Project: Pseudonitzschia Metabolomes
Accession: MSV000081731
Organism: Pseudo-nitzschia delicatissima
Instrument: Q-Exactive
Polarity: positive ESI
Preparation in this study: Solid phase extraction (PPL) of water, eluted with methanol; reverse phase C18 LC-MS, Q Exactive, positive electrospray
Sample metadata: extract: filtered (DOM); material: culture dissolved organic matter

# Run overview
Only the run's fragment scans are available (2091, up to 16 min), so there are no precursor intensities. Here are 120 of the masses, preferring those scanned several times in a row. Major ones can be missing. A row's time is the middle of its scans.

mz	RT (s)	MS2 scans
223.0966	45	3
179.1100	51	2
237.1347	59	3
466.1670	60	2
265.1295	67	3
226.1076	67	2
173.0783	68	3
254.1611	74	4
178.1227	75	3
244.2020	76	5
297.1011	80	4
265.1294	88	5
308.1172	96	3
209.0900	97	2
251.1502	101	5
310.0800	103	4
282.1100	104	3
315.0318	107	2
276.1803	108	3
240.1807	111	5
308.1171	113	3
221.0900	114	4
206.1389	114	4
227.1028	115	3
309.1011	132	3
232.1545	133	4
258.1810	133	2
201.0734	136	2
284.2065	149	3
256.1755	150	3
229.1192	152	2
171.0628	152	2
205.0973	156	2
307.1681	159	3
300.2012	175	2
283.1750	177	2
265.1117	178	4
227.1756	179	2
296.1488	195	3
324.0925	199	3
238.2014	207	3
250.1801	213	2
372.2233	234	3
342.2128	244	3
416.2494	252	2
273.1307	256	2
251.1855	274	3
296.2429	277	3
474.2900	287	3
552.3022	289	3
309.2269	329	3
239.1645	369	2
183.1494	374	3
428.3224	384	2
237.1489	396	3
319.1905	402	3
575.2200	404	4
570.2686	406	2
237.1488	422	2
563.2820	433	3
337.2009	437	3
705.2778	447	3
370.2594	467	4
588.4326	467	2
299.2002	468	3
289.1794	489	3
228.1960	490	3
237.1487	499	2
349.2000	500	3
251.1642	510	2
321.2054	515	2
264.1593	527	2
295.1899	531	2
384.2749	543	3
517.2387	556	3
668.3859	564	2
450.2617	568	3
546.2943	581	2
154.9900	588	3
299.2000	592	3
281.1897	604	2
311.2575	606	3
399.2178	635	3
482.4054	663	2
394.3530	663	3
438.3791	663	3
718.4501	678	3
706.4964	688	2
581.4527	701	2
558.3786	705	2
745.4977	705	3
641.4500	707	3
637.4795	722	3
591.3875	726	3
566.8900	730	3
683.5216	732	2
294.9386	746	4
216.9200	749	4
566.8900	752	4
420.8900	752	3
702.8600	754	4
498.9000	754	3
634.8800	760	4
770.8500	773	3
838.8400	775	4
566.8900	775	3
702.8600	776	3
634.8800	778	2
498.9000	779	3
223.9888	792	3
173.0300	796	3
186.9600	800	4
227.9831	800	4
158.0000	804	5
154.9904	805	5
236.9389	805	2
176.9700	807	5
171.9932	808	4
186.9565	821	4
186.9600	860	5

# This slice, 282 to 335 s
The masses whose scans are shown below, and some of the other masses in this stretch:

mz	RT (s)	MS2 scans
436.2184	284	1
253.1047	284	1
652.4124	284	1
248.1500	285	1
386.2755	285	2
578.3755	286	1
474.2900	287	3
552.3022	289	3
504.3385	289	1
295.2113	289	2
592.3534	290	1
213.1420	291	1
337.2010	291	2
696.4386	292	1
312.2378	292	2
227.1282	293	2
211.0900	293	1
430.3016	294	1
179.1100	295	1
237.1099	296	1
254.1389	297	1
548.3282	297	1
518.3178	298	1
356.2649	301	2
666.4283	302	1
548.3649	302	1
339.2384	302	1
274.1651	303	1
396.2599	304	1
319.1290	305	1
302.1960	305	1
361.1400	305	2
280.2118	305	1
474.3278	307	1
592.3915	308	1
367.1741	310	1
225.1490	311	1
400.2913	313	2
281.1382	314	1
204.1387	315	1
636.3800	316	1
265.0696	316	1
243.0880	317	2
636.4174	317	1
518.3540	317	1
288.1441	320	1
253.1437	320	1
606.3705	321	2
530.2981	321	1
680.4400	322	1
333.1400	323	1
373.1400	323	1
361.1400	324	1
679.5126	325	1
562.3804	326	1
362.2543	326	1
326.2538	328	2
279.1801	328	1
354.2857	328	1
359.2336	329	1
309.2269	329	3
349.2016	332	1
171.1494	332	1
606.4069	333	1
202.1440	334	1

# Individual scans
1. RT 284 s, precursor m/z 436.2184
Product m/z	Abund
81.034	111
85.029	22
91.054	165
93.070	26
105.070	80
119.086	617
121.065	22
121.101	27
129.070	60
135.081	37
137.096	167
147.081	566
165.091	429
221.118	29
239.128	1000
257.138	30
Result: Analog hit: a known compound | CC1=C(COC2OC(CO)C(O)C(O)C2O)C(C(CO)C(=O)O)CC1 | [M+NH4]+ | delta +56.0262 | +C3H4O. So [M+NH4]+ of C19H30O10. The formula is firmer than the structure.
Peaks:
239.128 C13H19O4+
221.118 C13H17O3+
165.091 C10H13O2+
147.081 C10H11O+
137.096 C9H13O+
135.081 C9H11O+
121.101 C9H13+
119.086 C9H11+
105.070 C8H9+
93.070 C7H9+
91.054 C7H7+

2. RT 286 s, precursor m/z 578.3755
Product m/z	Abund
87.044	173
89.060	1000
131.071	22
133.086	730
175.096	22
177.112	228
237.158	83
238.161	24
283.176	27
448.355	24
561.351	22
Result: Ion C25H56NO13+, likely [M+NH4]+ of C25H52O13; structure open. Class: Organooxygen compounds.
Peaks:
177.112 C8H17O4+
133.086 C6H13O3+
89.060 C4H9O2+
87.044 C4H7O2+

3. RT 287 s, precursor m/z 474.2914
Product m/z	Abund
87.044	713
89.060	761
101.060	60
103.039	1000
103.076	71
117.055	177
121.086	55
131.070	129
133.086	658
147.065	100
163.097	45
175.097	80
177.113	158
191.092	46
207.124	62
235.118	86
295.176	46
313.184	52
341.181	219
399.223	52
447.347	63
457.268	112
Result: Ion C20H44NO11+, likely [M+NH4]+ of C20H40O11; structure open.
Peaks:
399.223 C17H35O10+
341.181 C14H29O9+
295.176 C13H27O7+
235.118 C10H19O6+
207.124 C9H19O5+
191.092 C8H15O5+
177.113 C8H17O4+
175.097 C8H15O4+
163.097 C7H15O4+
147.065 C6H11O4+
133.086 C6H13O3+
131.070 C6H11O3+
121.086 C5H13O3+
117.055 C5H9O3+
103.076 C5H11O2+
103.039 C4H7O3+
101.060 C5H9O2+
89.060 C4H9O2+
87.044 C4H7O2+
Possible structures for C20H40O11 [M+NH4]+ (probability):
CCOC(=O)COCCOCCOCCOCCOCCOCCOCCOCCO (in silico), p=19%
something else, p=81%

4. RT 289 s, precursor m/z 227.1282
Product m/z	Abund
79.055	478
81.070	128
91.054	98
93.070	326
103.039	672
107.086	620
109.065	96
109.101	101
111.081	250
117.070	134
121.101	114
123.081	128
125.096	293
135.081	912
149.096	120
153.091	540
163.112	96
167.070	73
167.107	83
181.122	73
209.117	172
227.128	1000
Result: Composition C12H19O4+; not identified further.
Peaks:
227.128 C12H19O4+ precursor
209.117 C12H17O3+
181.122 C11H17O2+
167.107 C10H15O2+
167.070 C9H11O3+
163.112 C11H15O+
153.091 C9H13O2+
149.096 C10H13O+
135.081 C9H11O+
125.096 C8H13O+
123.081 C8H11O+
121.101 C9H13+
117.070 C9H9+
111.081 C7H11O+
109.101 C8H13+
109.065 C7H9O+
107.086 C8H11+
103.039 C4H7O3+
93.070 C7H9+
91.054 C7H7+
81.070 C6H9+
79.055 C6H7+

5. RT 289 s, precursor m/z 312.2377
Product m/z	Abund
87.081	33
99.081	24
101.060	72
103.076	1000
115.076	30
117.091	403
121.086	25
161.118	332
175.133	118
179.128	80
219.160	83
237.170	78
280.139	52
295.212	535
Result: Ion C14H34NO6+, likely [M+NH4]+ of C14H30O6; structure open. Class: Organooxygen compounds.
Peaks:
295.212 C14H31O6+
237.170 C11H25O5+
219.160 C11H23O4+
179.128 C8H19O4+
161.118 C8H17O3+
117.091 C6H13O2+
103.076 C5H11O2+
101.060 C5H9O2+
Possible structures for C14H30O6 [M+NH4]+ (probability):
OCCCOCCCOCCCOCCOCCCO (in silico), p=10%
OCCCOCCCOCCCOCCCOCCO (in silico), p=3%
something else, p=87%

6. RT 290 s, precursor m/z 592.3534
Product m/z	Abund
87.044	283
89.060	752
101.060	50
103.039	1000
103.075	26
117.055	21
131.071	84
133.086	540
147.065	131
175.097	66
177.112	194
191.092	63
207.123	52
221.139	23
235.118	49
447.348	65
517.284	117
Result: Ion C25H54NO14+, likely [M+NH4]+ of C25H50O14; structure open. Class: Carboxylic acids and derivatives.
Peaks:
517.284 C22H45O13+
235.118 C10H19O6+
207.123 C9H19O5+
191.092 C8H15O5+
177.112 C8H17O4+
175.097 C8H15O4+
147.065 C6H11O4+
133.086 C6H13O3+
131.071 C6H11O3+
103.039 C4H7O3+
101.060 C5H9O2+
89.060 C4H9O2+
87.044 C4H7O2+
Possible structures for C25H50O14 [M+NH4]+ (probability):
COC(=O)COCCOCCOCCOCCOCCOCCOCCOCCOCCOCCOCCO, p=18%
something else, p=82%

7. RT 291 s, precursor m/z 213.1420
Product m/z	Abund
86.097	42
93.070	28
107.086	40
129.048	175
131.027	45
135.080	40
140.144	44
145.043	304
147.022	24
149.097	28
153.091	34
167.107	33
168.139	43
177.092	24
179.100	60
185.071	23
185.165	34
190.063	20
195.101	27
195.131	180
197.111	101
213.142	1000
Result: Precursor loses H2O to 195.131. Small ions: 140.144 C9H18N+, 107.086 C8H11+, 93.070 C7H9+, 86.097 C5H12N+.

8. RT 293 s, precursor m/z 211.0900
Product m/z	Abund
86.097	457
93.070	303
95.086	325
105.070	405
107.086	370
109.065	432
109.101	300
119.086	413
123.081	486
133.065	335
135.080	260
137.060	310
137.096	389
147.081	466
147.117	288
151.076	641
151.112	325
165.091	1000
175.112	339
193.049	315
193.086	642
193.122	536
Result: Small ions: 151.112 C10H15O+, 147.117 C11H15+, 137.096 C9H13O+, 135.080 C9H11O+, 123.081 C8H11O+, 119.086 C9H11+, 109.101 C8H13+, 109.065 C7H9O+, 107.086 C8H11+, 105.070 C8H9+, 95.086 C7H11+, 93.070 C7H9+, 86.097 C5H12N+. Possible markers: 86.097 (leucine or isoleucine immonium).

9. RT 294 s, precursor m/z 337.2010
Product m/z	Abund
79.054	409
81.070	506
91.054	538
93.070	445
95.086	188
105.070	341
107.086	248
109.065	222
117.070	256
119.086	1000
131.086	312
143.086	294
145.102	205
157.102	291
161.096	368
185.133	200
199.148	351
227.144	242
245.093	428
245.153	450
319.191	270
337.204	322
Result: Composition C19H29O5+; not identified further.
Peaks:
337.204 C19H29O5+ precursor
319.191 C19H27O4+
245.153 C16H21O2+
227.144 C16H19O+
199.148 C15H19+
185.133 C14H17+
161.096 C11H13O+
157.102 C12H13+
145.102 C11H13+
143.086 C11H11+
131.086 C10H11+
119.086 C9H11+
117.070 C9H9+
109.065 C7H9O+
107.086 C8H11+
105.070 C8H9+
95.086 C7H11+
93.070 C7H9+
91.054 C7H7+
81.070 C6H9+
79.054 C6H7+

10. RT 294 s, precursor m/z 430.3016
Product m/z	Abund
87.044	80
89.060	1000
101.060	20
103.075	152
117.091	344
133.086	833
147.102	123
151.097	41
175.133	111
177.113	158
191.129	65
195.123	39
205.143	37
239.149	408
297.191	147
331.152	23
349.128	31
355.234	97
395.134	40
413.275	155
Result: Ion C19H44NO9+, likely [M+NH4]+ of C19H40O9; structure open.
Peaks:
413.275 C19H41O9+
355.234 C16H35O8+
297.191 C13H29O7+
239.149 C10H23O6+
191.129 C9H19O4+
177.113 C8H17O4+
175.133 C9H19O3+
151.097 C6H15O4+
147.102 C7H15O3+
133.086 C6H13O3+
117.091 C6H13O2+
103.075 C5H11O2+
89.060 C4H9O2+
87.044 C4H7O2+

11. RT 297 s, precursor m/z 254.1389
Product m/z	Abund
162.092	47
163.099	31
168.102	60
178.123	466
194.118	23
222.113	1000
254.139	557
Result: Composition C13H20NO4+; not identified further.
Peaks:
254.139 C13H20NO4+ precursor
222.113 C12H16NO3+
178.123 C11H16NO+
168.102 C9H14NO2+
162.092 C10H12NO+

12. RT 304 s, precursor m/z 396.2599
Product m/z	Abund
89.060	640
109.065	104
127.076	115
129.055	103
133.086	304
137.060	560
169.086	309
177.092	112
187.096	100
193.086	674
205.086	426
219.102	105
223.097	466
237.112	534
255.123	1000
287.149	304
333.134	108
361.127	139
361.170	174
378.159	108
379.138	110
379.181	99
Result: Tentative formulas, best first: C18H38NO8+ 0.22. Small ions: 169.086 C9H13O3+, 137.060 C8H9O2+, 133.086 C6H13O3+, 129.055 C6H9O3+, 127.076 C7H11O2+, 109.065 C7H9O+, 89.060 C4H9O2+. Possible markers: 133.086 (polyethylene glycol unit), 89.060 (polyethylene glycol unit).

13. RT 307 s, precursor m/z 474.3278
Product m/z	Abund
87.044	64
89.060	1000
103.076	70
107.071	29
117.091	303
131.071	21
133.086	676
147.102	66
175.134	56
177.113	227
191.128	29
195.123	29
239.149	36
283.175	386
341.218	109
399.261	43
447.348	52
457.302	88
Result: Ion C21H48NO10+, likely [M+NH4]+ of C21H44O10; structure open. Class: Organooxygen compounds.
Peaks:
457.302 C21H45O10+
399.261 C18H39O9+
341.218 C15H33O8+
283.175 C12H27O7+
177.113 C8H17O4+
175.134 C9H19O3+
147.102 C7H15O3+
133.086 C6H13O3+
117.091 C6H13O2+
103.076 C5H11O2+
89.060 C4H9O2+
87.044 C4H7O2+
Possible structures for C21H44O10 [M+NH4]+ (probability):
CC(CO)OCC(C)OCC(C)OCCOCCOCCOCCOCCOCCO (in silico), p=15%
CC(O)COC(C)COC(C)COCCOCCOCCOCCOCCOCCO (in silico), p=4%
something else, p=81%

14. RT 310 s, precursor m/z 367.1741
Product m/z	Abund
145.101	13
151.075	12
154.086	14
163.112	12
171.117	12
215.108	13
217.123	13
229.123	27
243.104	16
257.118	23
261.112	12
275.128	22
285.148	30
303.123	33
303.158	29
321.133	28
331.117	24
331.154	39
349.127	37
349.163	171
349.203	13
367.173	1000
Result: Tentative formulas, best first: C18H24N4NaO3+ 0.09. Precursor loses H2O to 349.163, 2 H2O to 331.154, C2H6O to 321.133, CH2O2 + H2O to 303.158. Small ions: 171.117 C13H15+, 163.112 C11H15O+, 145.101 C11H13+.

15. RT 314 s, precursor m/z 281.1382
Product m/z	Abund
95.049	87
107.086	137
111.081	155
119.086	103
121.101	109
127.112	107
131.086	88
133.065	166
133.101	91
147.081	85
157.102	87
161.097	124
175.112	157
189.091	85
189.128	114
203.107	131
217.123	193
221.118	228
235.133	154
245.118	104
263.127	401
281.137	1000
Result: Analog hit: artemisinin | CC1CCC2C(C)C(=O)OC3OC4(C)CCC1C32OO4 | [M+H-H2O]+ | delta +15.9949 | +O. That gives C15H21O5+. The scaffold is a hypothesis.
Peaks:
281.137 C15H21O5+ precursor
263.127 C15H19O4+
245.118 C15H17O3+
235.133 C14H19O3+
221.118 C13H17O3+
217.123 C14H17O2+
203.107 C13H15O2+
189.128 C13H17O+
189.091 C12H13O2+
175.112 C12H15O+
161.097 C11H13O+
147.081 C10H11O+
133.101 C10H13+
133.065 C9H9O+
131.086 C10H11+
121.101 C9H13+
119.086 C9H11+
111.081 C7H11O+
107.086 C8H11+
95.049 C6H7O+

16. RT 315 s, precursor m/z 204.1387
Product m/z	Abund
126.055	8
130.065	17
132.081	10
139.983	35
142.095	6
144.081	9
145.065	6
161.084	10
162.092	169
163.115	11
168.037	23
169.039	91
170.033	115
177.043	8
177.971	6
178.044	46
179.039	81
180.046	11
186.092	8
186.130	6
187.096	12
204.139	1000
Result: Best ion formula, uncertain: C13H18NO+.

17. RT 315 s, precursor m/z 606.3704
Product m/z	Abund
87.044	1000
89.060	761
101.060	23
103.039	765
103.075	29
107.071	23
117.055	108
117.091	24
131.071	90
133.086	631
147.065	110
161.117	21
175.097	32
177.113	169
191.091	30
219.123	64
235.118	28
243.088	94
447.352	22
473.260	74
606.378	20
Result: Ion C26H56NO14+, likely [M+NH4]+ of C26H52O14; structure open.
Peaks:
473.260 C20H41O12+
219.123 C10H19O5+
177.113 C8H17O4+
147.065 C6H11O4+
133.086 C6H13O3+
131.071 C6H11O3+
117.055 C5H9O3+
103.039 C4H7O3+
89.060 C4H9O2+
87.044 C4H7O2+
Possible structures for C26H52O14 [M+NH4]+ (probability):
CC(=O)OCCOCCOCCOCCOCCOCCOCCOCCOCCOCCOCCOCCO (in silico), p=23%
something else, p=77%

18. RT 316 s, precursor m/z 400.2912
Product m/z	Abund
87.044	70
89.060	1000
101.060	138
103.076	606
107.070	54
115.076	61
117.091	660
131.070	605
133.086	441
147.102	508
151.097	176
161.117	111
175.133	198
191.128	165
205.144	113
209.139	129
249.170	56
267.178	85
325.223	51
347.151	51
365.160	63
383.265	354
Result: Ion C18H42NO8+, likely [M+NH4]+ of C18H38O8; structure open. Class: Organooxygen compounds.
Peaks:
383.265 C18H39O8+
325.223 C15H33O7+
209.139 C9H21O5+
205.144 C10H21O4+
191.128 C9H19O4+
175.133 C9H19O3+
161.117 C8H17O3+
151.097 C6H15O4+
147.102 C7H15O3+
133.086 C6H13O3+
131.070 C6H11O3+
117.091 C6H13O2+
115.076 C6H11O2+
107.070 C4H11O3+
103.076 C5H11O2+
101.060 C5H9O2+
89.060 C4H9O2+
87.044 C4H7O2+
Possible structures for C18H38O8 [M+NH4]+ (probability):
CC(CO)OCC(C)OCC(C)OCC(C)OCCOCCOCCO (in silico), p=6%
OCCCOCCCOCCCOCCCOCCOCCOCCO (in silico), p=4%
something else, p=90%

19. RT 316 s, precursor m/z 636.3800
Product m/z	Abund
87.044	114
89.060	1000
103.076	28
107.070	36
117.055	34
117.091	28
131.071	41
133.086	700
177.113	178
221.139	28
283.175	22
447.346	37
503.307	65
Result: Ion C27H58NO15+, likely [M+NH4]+ of C27H54O15; structure open.
Peaks:
503.307 C22H47O12+
177.113 C8H17O4+
133.086 C6H13O3+
131.071 C6H11O3+
89.060 C4H9O2+
87.044 C4H7O2+
Possible structures for C27H54O15 [M+NH4]+ (probability):
O=C(O)CCOCCOCCOCCOCCOCCOCCOCCOCCOCCOCCOCCOCCO, p=18%
COC(=O)COCCOCCOCCOCCOCCOCCOCCOCCOCCOCCOCCOCCO, p=13%
O=COCCOCCOCCOCCOCCOCCOCCOCCOCCOCCOCCOCCOCCO (in silico), p=5%
something else, p=64%

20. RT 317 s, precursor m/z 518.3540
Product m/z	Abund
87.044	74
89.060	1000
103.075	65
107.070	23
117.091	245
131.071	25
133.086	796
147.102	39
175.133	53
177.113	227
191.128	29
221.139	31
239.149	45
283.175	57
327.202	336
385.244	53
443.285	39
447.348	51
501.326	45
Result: Ion C23H52NO11+, likely [M+NH4]+ of C23H48O11; structure open. Class: Organooxygen compounds.
Peaks:
501.326 C23H49O11+
385.244 C17H37O9+
327.202 C14H31O8+
283.175 C12H27O7+
239.149 C10H23O6+
177.113 C8H17O4+
175.133 C9H19O3+
133.086 C6H13O3+
117.091 C6H13O2+
103.075 C5H11O2+
89.060 C4H9O2+
87.044 C4H7O2+
Possible structures for C23H48O11 [M+NH4]+ (probability):
CC(CO)OCC(C)OCC(C)OCCOCCOCCOCCOCCOCCOCCO (in silico), p=16%
something else, p=84%

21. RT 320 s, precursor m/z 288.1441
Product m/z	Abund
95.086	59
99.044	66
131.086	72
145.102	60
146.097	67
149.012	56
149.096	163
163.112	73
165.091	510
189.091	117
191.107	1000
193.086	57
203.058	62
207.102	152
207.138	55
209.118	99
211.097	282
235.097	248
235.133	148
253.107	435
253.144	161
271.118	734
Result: Ion C13H22NO6+, likely [M+NH4]+ of C13H18O6; structure open.
Peaks:
271.118 C13H19O6+
253.107 C13H17O5+
235.097 C13H15O4+
211.097 C11H15O4+
209.118 C12H17O3+
207.102 C12H15O3+
193.086 C11H13O3+
191.107 C12H15O2+
189.091 C12H13O2+
165.091 C10H13O2+
163.112 C11H15O+
149.096 C10H13O+
145.102 C11H13+
131.086 C10H11+
99.044 C5H7O2+
95.086 C7H11+

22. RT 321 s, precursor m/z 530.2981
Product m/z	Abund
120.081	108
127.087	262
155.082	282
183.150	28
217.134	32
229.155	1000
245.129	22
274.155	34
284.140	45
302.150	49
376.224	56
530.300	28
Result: Ion C27H40N5O6+, likely [M+H]+ of C27H39N5O6; structure open. Class: Polypeptides.
Peaks:
530.300 C27H40N5O6+ precursor
376.224 C20H30N3O4+
302.150 C16H20N3O3+
284.140 C16H18N3O2+
229.155 C11H21N2O3+
155.082 C7H11N2O2+
127.087 C6H11N2O+
120.081 C8H10N+
Possible structures for C27H39N5O6 [M+H]+ (probability):
CCC(C)C(NC(=O)C1CCCN1C(=O)C(Cc1ccccc1)NC(=O)C1CCCN1C(=O)CN)C(=O)O, p=49%
CC(C)CC(NC(=O)C1CCCN1C(=O)C(Cc1ccccc1)NC(=O)C1CCCN1C(=O)CN)C(=O)O, p=21%
something else, p=30%

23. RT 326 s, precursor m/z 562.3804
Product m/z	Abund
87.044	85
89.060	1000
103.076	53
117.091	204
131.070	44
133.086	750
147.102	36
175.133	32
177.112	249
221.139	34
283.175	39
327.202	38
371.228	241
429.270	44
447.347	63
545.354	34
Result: Ion C25H56NO12+, likely [M+NH4]+ of C25H52O12; structure open. Class: Organooxygen compounds.
Peaks:
429.270 C19H41O10+
371.228 C16H35O9+
177.112 C8H17O4+
133.086 C6H13O3+
131.070 C6H11O3+
117.091 C6H13O2+
103.076 C5H11O2+
89.060 C4H9O2+
87.044 C4H7O2+
Possible structures for C25H52O12 [M+NH4]+ (probability):
CC(C)OCCOCCOCCOCCOCCOCCOCCOCCOCCOCCOCCO, p=6%
CCOCCOCCOCCOCCOCCOCCOCCOCCOCCOCCOCCOC, p=5%
CC(COCCOCCOCCOCCOCCO)OCC(C)OCC(C)OCCOCCOCCO (in silico), p=4%
something else, p=85%

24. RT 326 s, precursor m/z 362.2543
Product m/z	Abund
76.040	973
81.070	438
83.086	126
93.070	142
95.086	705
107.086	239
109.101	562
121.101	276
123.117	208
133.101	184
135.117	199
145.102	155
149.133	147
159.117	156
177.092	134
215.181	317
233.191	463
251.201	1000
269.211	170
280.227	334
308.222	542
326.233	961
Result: Ion C18H36NO6+, likely [M+H]+ of C18H35NO6; structure open. Class: Carboxylic acids and derivatives.
Peaks:
326.233 C18H32NO4+
308.222 C18H30NO3+
280.227 C17H30NO2+
269.211 C16H29O3+
251.201 C16H27O2+
233.191 C16H25O+
215.181 C16H23+
177.092 C11H13O2+
159.117 C12H15+
149.133 C11H17+
145.102 C11H13+
135.117 C10H15+
133.101 C10H13+
123.117 C9H15+
121.101 C9H13+
109.101 C8H13+
107.086 C8H11+
95.086 C7H11+
93.070 C7H9+
83.086 C6H11+
81.070 C6H9+
76.040 C2H6NO2+
Possible structures for C18H35NO6 [M+H]+ (probability):
O=C(O)CNC(=O)CCCCCCCC(O)C(O)CCCCCCO (in silico), p=16%
something else, p=84%

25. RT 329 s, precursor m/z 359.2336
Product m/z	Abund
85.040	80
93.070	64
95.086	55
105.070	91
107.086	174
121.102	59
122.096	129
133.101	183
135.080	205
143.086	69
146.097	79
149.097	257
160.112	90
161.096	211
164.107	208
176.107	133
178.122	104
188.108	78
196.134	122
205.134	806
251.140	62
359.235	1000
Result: Composition C21H31N2O3+; not identified further.
Peaks:
359.235 C21H31N2O3+ precursor
251.140 C13H19N2O3+
205.134 C12H17N2O+
196.134 C11H18NO2+
188.108 C12H14NO+
178.122 C11H16NO+
176.107 C11H14NO+
164.107 C10H14NO+
161.096 C11H13O+
160.112 C11H14N+
149.097 C10H13O+
146.097 C10H12N+
143.086 C11H11+
135.080 C9H11O+
133.101 C10H13+
122.096 C8H12N+
121.102 C9H13+
107.086 C8H11+
105.070 C8H9+
95.086 C7H11+
93.070 C7H9+
85.040 C3H5N2O+

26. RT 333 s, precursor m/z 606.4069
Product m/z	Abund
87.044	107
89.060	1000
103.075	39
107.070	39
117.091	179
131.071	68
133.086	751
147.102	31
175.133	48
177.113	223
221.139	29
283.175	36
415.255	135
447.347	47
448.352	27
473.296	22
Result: Ion C27H60NO13+, likely [M+NH4]+ of C27H56O13; structure open. Class: Organooxygen compounds.
Peaks:
415.255 C18H39O10+
177.113 C8H17O4+
175.133 C9H19O3+
133.086 C6H13O3+
131.071 C6H11O3+
117.091 C6H13O2+
89.060 C4H9O2+
87.044 C4H7O2+

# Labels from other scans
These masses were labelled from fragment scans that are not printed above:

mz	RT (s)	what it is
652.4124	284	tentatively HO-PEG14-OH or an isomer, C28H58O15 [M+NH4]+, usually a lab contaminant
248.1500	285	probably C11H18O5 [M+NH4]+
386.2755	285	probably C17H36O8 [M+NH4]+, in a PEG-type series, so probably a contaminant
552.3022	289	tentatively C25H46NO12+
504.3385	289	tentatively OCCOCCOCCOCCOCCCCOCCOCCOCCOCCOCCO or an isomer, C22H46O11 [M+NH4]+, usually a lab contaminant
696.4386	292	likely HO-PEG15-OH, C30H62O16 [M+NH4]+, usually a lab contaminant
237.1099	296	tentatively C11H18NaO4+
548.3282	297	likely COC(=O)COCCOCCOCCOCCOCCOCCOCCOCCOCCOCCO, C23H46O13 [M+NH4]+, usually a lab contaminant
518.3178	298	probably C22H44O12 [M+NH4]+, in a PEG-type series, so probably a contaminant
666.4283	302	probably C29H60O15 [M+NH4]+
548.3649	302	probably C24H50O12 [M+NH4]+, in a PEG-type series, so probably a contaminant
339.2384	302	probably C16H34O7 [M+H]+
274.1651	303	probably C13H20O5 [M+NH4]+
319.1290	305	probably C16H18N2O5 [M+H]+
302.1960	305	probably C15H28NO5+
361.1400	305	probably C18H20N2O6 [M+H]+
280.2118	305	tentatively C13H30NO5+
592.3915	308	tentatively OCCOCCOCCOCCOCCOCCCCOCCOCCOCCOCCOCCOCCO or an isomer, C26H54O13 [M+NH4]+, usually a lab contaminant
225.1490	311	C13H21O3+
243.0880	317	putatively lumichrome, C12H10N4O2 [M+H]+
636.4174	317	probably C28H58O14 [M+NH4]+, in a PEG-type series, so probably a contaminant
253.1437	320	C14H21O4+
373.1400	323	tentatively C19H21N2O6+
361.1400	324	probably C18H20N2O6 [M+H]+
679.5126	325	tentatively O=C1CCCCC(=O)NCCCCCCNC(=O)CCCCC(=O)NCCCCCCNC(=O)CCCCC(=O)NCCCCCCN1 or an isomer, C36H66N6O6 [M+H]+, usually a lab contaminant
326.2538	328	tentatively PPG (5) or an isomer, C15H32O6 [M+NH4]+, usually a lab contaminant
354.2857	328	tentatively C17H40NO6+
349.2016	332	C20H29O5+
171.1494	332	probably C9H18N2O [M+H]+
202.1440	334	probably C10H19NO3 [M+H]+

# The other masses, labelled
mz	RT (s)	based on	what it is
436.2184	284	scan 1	probably C19H30O10 [M+NH4]+
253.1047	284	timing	probably [M+Na]+ of the molecule that gives 248.1500 (C11H18O5)
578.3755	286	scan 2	probably C25H52O13 [M+NH4]+, in a PEG-type series, so probably a contaminant
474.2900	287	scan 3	probably C20H40O11 [M+NH4]+, in a PEG-type series, so probably a contaminant
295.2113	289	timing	probably [M+H]+ of the molecule that gives 312.2378 (C14H30O6), in a PEG-type series, so probably a contaminant
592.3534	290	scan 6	probably C25H50O14 [M+NH4]+
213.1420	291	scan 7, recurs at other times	unknown (perhaps background, or a peak's tail)
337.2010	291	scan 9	C19H29O5+
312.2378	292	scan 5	probably C14H30O6 [M+NH4]+, in a PEG-type series, so probably a contaminant
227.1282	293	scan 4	C12H19O4+
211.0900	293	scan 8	unknown
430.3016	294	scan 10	probably C19H40O9 [M+NH4]+, in a PEG-type series, so probably a contaminant
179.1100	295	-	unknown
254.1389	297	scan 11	C13H20NO4+
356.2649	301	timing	probably [M+NH4]+ of the molecule that gives 339.2384 (C16H34O7)
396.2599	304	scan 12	unknown
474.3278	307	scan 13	probably C21H44O10 [M+NH4]+, in a PEG-type series, so probably a contaminant
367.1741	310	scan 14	unknown
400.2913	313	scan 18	probably C18H38O8 [M+NH4]+, in a PEG-type series, so probably a contaminant
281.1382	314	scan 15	C15H21O5+
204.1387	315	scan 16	tentatively C13H18NO+
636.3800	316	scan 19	probably C27H54O15 [M+NH4]+
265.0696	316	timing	probably [M+Na]+ of the molecule that gives 243.0880 (putatively lumichrome)
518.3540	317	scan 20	probably C23H48O11 [M+NH4]+, in a PEG-type series, so probably a contaminant
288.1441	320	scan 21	probably C13H18O6 [M+NH4]+
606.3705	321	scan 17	probably C26H52O14 [M+NH4]+
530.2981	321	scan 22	probably C27H39N5O6 [M+H]+
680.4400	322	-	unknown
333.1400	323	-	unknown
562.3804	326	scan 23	probably C25H52O12 [M+NH4]+, in a PEG-type series, so probably a contaminant
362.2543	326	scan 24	probably C18H35NO6 [M+H]+
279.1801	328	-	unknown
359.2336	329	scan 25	C21H31N2O3+
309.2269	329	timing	probably [M+H]+ of the molecule that gives 326.2538 (tentatively PPG (5) or an isomer), usually a lab contaminant
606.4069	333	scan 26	probably C27H56O13 [M+NH4]+, in a PEG-type series, so probably a contaminant

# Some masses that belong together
- At 285 s, 2 masses probably come from one molecule, C11H18O5: 248.1500 [M+NH4]+ and 253.1047 [M+Na]+.
- At 292 s, 2 masses probably come from one molecule, C14H30O6, in a PEG-type series, so probably a contaminant: 312.2378 [M+NH4]+ and 295.2113 [M+H]+.
- At 302 s, 2 masses probably come from one molecule, C16H34O7: 339.2384 [M+H]+ and 356.2649 [M+NH4]+.
- At 317 s, 2 masses probably come from one molecule, putatively lumichrome (C12H10N4O2): 243.0880 [M+H]+ and 265.0696 [M+Na]+.
- At 328 s, 2 masses probably come from one molecule, tentatively PPG (5) or an isomer (C15H32O6), usually a lab contaminant: 326.2538 [M+NH4]+ and 309.2269 [M+H]+.